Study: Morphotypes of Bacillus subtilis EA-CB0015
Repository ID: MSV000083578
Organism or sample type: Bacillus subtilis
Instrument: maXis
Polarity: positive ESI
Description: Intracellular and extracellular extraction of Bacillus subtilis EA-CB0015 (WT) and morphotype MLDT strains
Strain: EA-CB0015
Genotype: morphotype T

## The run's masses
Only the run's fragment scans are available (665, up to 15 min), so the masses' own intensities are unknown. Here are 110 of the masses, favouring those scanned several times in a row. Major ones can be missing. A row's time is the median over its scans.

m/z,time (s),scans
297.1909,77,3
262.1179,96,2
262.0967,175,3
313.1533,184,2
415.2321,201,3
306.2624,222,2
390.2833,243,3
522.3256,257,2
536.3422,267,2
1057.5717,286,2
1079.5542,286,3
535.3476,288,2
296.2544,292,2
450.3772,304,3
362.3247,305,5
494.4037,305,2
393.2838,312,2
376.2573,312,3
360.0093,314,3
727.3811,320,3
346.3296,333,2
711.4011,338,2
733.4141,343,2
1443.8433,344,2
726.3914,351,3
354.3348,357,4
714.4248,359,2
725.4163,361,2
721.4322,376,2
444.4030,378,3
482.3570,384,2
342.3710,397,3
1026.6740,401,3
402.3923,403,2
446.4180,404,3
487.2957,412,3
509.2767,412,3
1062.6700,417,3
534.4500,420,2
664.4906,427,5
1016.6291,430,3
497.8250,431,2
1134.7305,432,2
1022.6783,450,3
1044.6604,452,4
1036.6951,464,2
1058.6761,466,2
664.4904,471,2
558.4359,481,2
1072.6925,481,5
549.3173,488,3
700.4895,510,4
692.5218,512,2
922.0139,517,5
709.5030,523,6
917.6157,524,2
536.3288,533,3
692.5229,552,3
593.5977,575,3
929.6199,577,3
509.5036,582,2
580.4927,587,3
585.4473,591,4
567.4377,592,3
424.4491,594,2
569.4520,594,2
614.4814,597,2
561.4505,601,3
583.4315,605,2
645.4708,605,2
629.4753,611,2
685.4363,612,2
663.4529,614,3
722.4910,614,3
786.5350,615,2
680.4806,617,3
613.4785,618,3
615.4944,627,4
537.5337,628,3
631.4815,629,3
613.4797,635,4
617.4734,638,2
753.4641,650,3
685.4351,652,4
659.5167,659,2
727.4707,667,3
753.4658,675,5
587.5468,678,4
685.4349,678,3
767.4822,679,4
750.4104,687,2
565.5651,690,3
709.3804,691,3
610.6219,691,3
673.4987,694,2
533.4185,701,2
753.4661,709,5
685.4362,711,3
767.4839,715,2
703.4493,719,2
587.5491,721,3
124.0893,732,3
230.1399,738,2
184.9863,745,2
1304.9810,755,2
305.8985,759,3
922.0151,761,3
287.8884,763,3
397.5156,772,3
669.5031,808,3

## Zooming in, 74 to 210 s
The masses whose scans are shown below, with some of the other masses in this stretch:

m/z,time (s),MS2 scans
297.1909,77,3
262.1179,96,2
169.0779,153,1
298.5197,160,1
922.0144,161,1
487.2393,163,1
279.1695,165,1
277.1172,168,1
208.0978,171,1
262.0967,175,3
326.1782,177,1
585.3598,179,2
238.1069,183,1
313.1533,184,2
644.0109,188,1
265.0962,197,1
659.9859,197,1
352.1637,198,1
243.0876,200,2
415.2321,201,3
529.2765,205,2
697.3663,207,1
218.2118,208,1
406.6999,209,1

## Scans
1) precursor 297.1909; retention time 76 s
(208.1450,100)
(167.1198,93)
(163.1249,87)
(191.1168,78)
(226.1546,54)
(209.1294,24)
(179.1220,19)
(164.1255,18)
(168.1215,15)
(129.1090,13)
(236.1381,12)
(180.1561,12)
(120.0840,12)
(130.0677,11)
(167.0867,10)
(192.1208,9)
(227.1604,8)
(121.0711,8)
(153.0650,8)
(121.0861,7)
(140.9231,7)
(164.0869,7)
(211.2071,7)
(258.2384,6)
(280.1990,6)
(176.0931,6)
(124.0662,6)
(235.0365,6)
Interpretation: Ion formula probably C14H25N4O3+. This scan alone may not settle the call. Confidence 0.79.
Peak assignments:
  121.0861: C5H13O3+
  153.0650: C7H9N2O2+
  163.1249: C10H15N2+
  167.1198: C9H15N2O+
  191.1168: C11H15N2O+
  208.1450: C11H18N3O+ (C3H7NO2 lost)
  209.1294: C11H17N2O2+ (C3H8N2O lost)
  226.1546: C11H20N3O2+ (C3H5NO lost)
  236.1381: C12H18N3O2+ (C2H7NO lost)

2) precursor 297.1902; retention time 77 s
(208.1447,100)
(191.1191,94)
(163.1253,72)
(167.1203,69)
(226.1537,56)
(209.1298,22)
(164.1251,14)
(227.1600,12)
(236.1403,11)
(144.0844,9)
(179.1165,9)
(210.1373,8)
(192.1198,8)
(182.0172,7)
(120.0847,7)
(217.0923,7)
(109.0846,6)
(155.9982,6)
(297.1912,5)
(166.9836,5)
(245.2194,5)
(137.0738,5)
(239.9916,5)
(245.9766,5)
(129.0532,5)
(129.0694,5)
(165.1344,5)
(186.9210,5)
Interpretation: Ion formula probably C14H25N4O3+. This scan alone may not settle the call. Confidence 0.79.
Peak assignments:
  129.0694: C10H9+
  165.1344: C5H17N4O2+
  191.1191: C11H15N2O+
  208.1447: C11H18N3O+ (C3H7NO2 lost)
  209.1298: C11H17N2O2+ (C3H8N2O lost)
  226.1537: C11H20N3O2+ (C3H5NO lost)
  236.1403: C12H18N3O2+ (C2H7NO lost)
  297.1912: C14H25N4O3+ precursor

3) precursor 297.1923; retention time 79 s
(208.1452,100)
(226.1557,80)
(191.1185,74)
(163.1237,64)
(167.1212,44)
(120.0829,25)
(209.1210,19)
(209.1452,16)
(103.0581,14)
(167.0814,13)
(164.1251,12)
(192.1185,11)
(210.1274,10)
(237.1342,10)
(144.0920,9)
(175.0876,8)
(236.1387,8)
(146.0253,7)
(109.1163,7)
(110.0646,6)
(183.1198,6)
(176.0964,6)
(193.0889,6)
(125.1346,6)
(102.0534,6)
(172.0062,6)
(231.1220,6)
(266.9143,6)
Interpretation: Ion formula probably C14H25N4O3+. This scan alone may not settle the call. Confidence 0.79.
Peak assignments:
  163.1237: C10H15N2+
  167.0814: C8H11N2O2+
  191.1185: C11H15N2O+
  208.1452: C11H18N3O+ (C3H7NO2 lost)
  226.1557: C11H20N3O2+ (C3H5NO lost)
  236.1387: C12H18N3O2+ (C2H7NO lost)
  237.1342: C11H17N4O2+ (C3H8O lost)

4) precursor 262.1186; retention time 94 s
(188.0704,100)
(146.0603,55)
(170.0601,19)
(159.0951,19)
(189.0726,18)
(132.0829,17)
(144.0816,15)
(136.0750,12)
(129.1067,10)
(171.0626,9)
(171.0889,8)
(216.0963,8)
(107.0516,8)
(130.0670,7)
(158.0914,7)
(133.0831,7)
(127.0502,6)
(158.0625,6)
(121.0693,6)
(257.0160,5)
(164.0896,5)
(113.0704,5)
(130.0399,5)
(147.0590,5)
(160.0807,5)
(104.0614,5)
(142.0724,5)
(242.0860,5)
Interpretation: [M+H]+ of C13H15N3O3; a weak lead is Glycyl-tryptophan, NCC(=O)NC(Cc1c[nH]c2ccccc12)C(=O)O or something close to it. Confidence 0.66. Class: Carboxylic acids and derivatives.
Peak assignments:
  113.0704: C5H9N2O+
  127.0502: C5H7N2O2+
  130.0399: C7H4N3+
  130.0670: C9H8N+
  136.0750: C8H10NO+
  144.0816: C10H10N+
  146.0603: C9H8NO+
  158.0914: C6H12N3O2+
  170.0601: C11H8NO+ (C2H8N2O2 lost)
  188.0704: C11H10NO2+ (C2H6N2O lost)

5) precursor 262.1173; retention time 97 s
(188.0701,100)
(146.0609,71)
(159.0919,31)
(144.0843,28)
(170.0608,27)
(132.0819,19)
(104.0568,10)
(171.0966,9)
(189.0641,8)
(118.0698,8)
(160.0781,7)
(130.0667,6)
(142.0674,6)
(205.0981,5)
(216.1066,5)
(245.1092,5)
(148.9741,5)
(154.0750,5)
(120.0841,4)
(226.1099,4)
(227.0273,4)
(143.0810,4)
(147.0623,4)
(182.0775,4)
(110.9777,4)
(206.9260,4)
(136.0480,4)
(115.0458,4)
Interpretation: [M+H]+ of C13H15N3O3; a weak lead is Glycyl-tryptophan, NCC(=O)NC(Cc1c[nH]c2ccccc12)C(=O)O or something close to it. Confidence 0.69. Class: Carboxylic acids and derivatives.
Peak assignments:
  130.0667: C9H8N+
  132.0819: C9H10N+
  143.0810: C6H11N2O2+
  146.0609: C9H8NO+
  159.0919: C10H11N2+
  170.0608: C11H8NO+ (C2H8N2O2 lost)
  188.0701: C11H10NO2+ (C2H6N2O lost)
  205.0981: C11H13N2O2+ (C2H3NO lost)

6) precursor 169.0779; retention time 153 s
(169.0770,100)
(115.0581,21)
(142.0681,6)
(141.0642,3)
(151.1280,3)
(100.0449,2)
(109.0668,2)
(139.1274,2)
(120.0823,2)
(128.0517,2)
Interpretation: Formula candidates: C8H13N2S+ 0.25. Neutral losses: HCN to 142.0681.

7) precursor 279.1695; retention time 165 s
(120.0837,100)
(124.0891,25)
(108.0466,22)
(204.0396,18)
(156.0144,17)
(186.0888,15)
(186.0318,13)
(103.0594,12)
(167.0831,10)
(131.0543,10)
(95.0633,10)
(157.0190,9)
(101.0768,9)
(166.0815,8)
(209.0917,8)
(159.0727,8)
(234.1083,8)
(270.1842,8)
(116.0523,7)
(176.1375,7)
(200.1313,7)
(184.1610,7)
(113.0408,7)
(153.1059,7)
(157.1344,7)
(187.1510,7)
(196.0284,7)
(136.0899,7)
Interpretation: Ion formula probably C15H23N2O3+. Some main peaks are unassigned, so the spectrum may be mixed.

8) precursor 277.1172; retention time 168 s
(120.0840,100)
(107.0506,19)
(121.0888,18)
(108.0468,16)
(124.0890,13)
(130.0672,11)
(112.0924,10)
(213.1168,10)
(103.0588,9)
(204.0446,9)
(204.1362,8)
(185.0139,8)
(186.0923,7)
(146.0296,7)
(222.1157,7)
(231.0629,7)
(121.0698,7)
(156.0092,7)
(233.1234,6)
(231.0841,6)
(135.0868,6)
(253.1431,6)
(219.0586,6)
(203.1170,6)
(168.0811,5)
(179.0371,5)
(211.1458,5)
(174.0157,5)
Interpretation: Ion formula probably C14H17N2O4+. This scan alone may not settle the call. Some main peaks are unassigned, so the spectrum may be mixed.

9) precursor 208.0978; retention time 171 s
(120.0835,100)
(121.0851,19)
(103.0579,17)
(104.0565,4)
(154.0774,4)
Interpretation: Composition C11H14NO3+; not identified further. This scan alone may not settle the call. Some main peaks are unassigned, so the spectrum may be mixed.

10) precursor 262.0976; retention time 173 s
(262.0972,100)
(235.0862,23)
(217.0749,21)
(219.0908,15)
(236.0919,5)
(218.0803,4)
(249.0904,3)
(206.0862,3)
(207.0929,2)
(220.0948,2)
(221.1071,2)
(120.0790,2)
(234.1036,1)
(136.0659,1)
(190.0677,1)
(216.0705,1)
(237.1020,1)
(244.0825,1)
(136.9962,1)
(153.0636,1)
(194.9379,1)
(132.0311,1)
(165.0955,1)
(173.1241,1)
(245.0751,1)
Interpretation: [M+H]+ of C16H11N3O; best candidate, uncertain: 10H-indolo[3,2-b]quinoline-11-carboxamide, NC(=O)c1c2ccccc2nc2c1[nH]c1ccccc12. Confidence 0.51.
Peak assignments:
  207.0929: C14H11N2+ (C2HNO lost)
  217.0749: C15H9N2+ (CH3NO lost)
  219.0908: C15H11N2+ (HNCO lost)
  234.1036: C15H12N3+ (CO lost)
  235.0862: C15H11N2O+ (HCN lost)
  262.0972: C16H12N3O+ precursor
Candidates for C16H11N3O [M+H]+, with the chance of each:
  51% 10H-indolo[3,2-b]quinoline-11-carboxamide, NC(=O)c1c2ccccc2nc2c1[nH]c1ccccc12
  49% something else

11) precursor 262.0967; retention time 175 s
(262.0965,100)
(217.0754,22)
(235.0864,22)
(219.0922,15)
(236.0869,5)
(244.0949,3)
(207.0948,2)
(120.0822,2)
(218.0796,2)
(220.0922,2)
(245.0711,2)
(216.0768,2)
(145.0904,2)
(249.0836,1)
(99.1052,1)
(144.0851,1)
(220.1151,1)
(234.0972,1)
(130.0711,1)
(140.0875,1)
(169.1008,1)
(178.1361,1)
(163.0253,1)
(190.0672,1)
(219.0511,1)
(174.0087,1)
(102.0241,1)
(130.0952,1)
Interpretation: C16H12N3O+; most likely C16H11N3O as [M+H]+. No structure assigned. This scan alone may not settle the call. Confidence 0.74.
Peak assignments:
  190.0672: C14H8N+ (C2H4N2O lost)
  217.0754: C15H9N2+ (CH3NO lost)
  219.0922: C15H11N2+ (HNCO lost)
  235.0864: C15H11N2O+ (HCN lost)
  245.0711: C16H9N2O+ (NH3 lost)
  262.0965: C16H12N3O+ precursor

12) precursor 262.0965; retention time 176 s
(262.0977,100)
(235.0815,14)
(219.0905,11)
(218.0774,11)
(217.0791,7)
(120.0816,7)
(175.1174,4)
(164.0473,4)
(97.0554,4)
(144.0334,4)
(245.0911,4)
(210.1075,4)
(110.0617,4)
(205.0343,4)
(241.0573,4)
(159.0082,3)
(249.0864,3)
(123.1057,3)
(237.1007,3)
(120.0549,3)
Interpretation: Ion formula probably C16H12N3O+. This scan alone may not settle the call.

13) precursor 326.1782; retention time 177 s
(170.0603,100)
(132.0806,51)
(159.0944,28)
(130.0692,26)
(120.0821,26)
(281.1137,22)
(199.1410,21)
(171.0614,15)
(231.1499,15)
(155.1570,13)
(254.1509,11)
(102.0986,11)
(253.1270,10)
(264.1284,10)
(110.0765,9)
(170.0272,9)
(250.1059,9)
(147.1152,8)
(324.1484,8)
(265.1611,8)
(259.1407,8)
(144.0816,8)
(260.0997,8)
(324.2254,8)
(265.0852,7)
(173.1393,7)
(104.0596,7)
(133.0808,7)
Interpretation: Small ions: 144.0816 C10H10N+, 120.0821 C8H10N+. Often a marker: 120.0821 (phenylalanine immonium); isomers are possible.

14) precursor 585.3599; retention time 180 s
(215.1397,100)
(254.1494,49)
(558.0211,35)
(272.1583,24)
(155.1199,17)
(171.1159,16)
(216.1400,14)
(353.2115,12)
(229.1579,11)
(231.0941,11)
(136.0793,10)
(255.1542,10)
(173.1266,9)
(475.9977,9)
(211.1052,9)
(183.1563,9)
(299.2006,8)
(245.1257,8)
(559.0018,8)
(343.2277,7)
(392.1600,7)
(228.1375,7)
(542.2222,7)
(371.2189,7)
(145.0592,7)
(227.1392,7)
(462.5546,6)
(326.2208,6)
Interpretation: C27H49N6O8+; most likely C27H48N6O8 as [M+H]+. No structure assigned. Confidence 0.90. Class: Polypeptides. This scan alone may not settle the call.
Peak assignments:
  171.1159: C13H15+
  211.1052: C5H15N4O5+
  215.1397: C10H19N2O3+
  216.1400: C14H18NO+
  227.1392: C11H19N2O3+
  245.1257: C9H17N4O4+
  254.1494: C12H20N3O3+
  272.1583: C7H22N5O6+
  343.2277: C22H31O3+
  371.2189: C18H31N2O6+

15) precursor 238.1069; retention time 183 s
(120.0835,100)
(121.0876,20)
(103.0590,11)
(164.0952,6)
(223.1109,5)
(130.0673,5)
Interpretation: Composition C12H16NO4+; not identified further. This scan alone may not settle the call. Some main peaks are unassigned, so the spectrum may be mixed.

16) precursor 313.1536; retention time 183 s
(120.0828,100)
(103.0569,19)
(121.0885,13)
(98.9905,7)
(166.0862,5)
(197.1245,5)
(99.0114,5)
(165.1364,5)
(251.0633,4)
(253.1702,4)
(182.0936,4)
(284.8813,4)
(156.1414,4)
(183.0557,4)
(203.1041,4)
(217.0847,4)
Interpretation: [M+H]+ of C18H20N2O3; a weak lead is Phe-Phe, NC(Cc1ccccc1)C(=O)NC(Cc1ccccc1)C(=O)O or something close to it. Some main peaks are unassigned, so the spectrum may be mixed.

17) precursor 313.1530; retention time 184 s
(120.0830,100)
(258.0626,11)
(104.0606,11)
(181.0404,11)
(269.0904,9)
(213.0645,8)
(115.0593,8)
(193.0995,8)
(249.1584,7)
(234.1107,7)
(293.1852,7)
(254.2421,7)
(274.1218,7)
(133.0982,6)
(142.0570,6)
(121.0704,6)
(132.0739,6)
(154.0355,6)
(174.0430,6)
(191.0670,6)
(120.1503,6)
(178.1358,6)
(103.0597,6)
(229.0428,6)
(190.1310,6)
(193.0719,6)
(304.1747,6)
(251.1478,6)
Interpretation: C18H21N2O3+; most likely C18H20N2O3 as [M+H]+. No structure assigned. Some main peaks are unassigned, so the spectrum may be mixed.

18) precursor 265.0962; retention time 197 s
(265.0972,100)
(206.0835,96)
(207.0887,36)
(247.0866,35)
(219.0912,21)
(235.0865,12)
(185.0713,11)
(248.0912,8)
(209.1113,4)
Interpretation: Likely Perlolyrine, OCc1ccc(-c2nccc3c2[nH]c2ccccc23)o1 (C16H12N2O2, [M+H]+). Confidence 0.73.
Peak assignments:
  185.0713: C11H9N2O+ (C5H4O lost)
  219.0912: C15H11N2+ (CH2O2 lost)
  235.0865: C15H11N2O+ (CH2O lost)
  247.0866: C16H11N2O+ (H2O lost)
  265.0972: C16H13N2O2+ precursor
Candidates for C16H12N2O2 [M+H]+, with the chance of each:
  73% Perlolyrine, OCc1ccc(-c2nccc3c2[nH]c2ccccc23)o1
  27% something else

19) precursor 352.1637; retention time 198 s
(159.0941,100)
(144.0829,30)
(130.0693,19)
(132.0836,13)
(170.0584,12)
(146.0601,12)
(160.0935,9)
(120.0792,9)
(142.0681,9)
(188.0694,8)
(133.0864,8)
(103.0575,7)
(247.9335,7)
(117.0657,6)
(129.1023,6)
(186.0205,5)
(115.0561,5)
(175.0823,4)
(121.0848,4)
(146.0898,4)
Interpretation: Composition C20H22N3O3+; not identified further. Some main peaks are unassigned, so the spectrum may be mixed.

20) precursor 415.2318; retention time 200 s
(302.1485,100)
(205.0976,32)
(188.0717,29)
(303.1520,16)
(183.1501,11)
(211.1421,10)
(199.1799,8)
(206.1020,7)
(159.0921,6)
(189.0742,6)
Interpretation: [M+H]+ of C22H30N4O4; a weak lead is CCC(C)C(N)C(=O)N1CCCC1C(=O)NC(Cc1c[nH]c2ccccc12)C(=O)O or something close to it. Confidence 0.52.
Peak assignments:
  159.0921: C10H11N2+
  183.1501: C10H19N2O+
  188.0717: C11H10NO2+
  199.1799: C11H23N2O+
  205.0976: C11H13N2O2+
  211.1421: C6H19N4O4+
  302.1485: C16H20N3O3+
Candidates for C22H30N4O4 [M+H]+, with the chance of each:
  24% CCC(C)C(N)C(=O)N1CCCC1C(=O)NC(Cc1c[nH]c2ccccc12)C(=O)O
  16% CC(C)CC(N)C(=O)N1CCCC1C(=O)NC(Cc1c[nH]c2ccccc12)C(=O)O
  60% something else

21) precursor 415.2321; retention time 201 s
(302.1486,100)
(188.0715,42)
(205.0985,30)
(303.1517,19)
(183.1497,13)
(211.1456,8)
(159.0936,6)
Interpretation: [M+H]+ of C22H30N4O4; a weak lead is CCC(C)C(N)C(=O)N1CCCC1C(=O)NC(Cc1c[nH]c2ccccc12)C(=O)O or something close to it. Confidence 0.52. Class: Carboxylic acids and derivatives.
Peak assignments:
  159.0936: C10H11N2+
  183.1497: C10H19N2O+
  188.0715: C11H10NO2+
  205.0985: C11H13N2O2+
  211.1456: C11H19N2O2+
  302.1486: C16H20N3O3+
Candidates for C22H30N4O4 [M+H]+, with the chance of each:
  24% CCC(C)C(N)C(=O)N1CCCC1C(=O)NC(Cc1c[nH]c2ccccc12)C(=O)O
  16% CC(C)CC(N)C(=O)N1CCCC1C(=O)NC(Cc1c[nH]c2ccccc12)C(=O)O
  60% something else

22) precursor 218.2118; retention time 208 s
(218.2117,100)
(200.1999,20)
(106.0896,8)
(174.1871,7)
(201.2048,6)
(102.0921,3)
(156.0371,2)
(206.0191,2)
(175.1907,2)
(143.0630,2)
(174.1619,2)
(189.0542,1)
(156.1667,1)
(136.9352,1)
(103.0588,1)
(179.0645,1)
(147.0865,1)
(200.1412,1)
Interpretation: C12H28NO2+; most likely C12H27NO2 as [M+H]+. No structure assigned. Confidence 0.81. Class: Organonitrogen compounds.
Peak assignments:
  102.0921: C5H12NO+
  174.1871: C10H24NO+ (C2H4O lost)
  200.1999: C12H26NO+ (H2O lost)
  218.2117: C12H28NO2+ precursor
Candidates for C12H27NO2 [M+H]+, with the chance of each:
  43% 2-[2-hydroxyethyl(octyl)amino]ethanol, CCCCCCCCN(CCO)CCO
  57% something else

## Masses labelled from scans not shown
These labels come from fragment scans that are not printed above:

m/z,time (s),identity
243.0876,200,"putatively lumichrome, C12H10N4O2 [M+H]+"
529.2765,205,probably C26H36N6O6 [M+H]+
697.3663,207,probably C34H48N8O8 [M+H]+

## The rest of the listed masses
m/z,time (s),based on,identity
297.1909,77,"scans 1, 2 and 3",tentatively C14H25N4O3+
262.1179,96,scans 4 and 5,"tentatively Glycyl-tryptophan or an isomer, C13H15N3O3 [M+H]+"
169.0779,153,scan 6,unknown
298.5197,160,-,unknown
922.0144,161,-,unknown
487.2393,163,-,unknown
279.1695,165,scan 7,tentatively C15H23N2O3+ (the spectrum may be mixed)
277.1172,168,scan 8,tentatively C14H17N2O4+ (the spectrum may be mixed)
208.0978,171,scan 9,probably C11H14NO3+ (the spectrum may be mixed)
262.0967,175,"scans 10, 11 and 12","tentatively 10H-indolo[3,2-b]quinoline-11-carboxamide, C16H11N3O [M+H]+"
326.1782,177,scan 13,unknown
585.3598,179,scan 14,probably C27H48N6O8 [M+H]+
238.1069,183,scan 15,probably C12H16NO4+ (the spectrum may be mixed)
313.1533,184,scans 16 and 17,"tentatively Phe-Phe or an isomer, C18H20N2O3 [M+H]+ (the spectrum may be mixed)"
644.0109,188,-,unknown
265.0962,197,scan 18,"likely Perlolyrine, C16H12N2O2 [M+H]+"
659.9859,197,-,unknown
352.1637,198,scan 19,probably C20H22N3O3+ (the spectrum may be mixed)
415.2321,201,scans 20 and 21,"tentatively CCC(C)C(N)C(=O)N1CCCC1C(=O)NC(Cc1c[nH]c2ccccc12)C(=O)O or an isomer, C22H30N4O4 [M+H]+"
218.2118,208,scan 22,probably C12H27NO2 [M+H]+
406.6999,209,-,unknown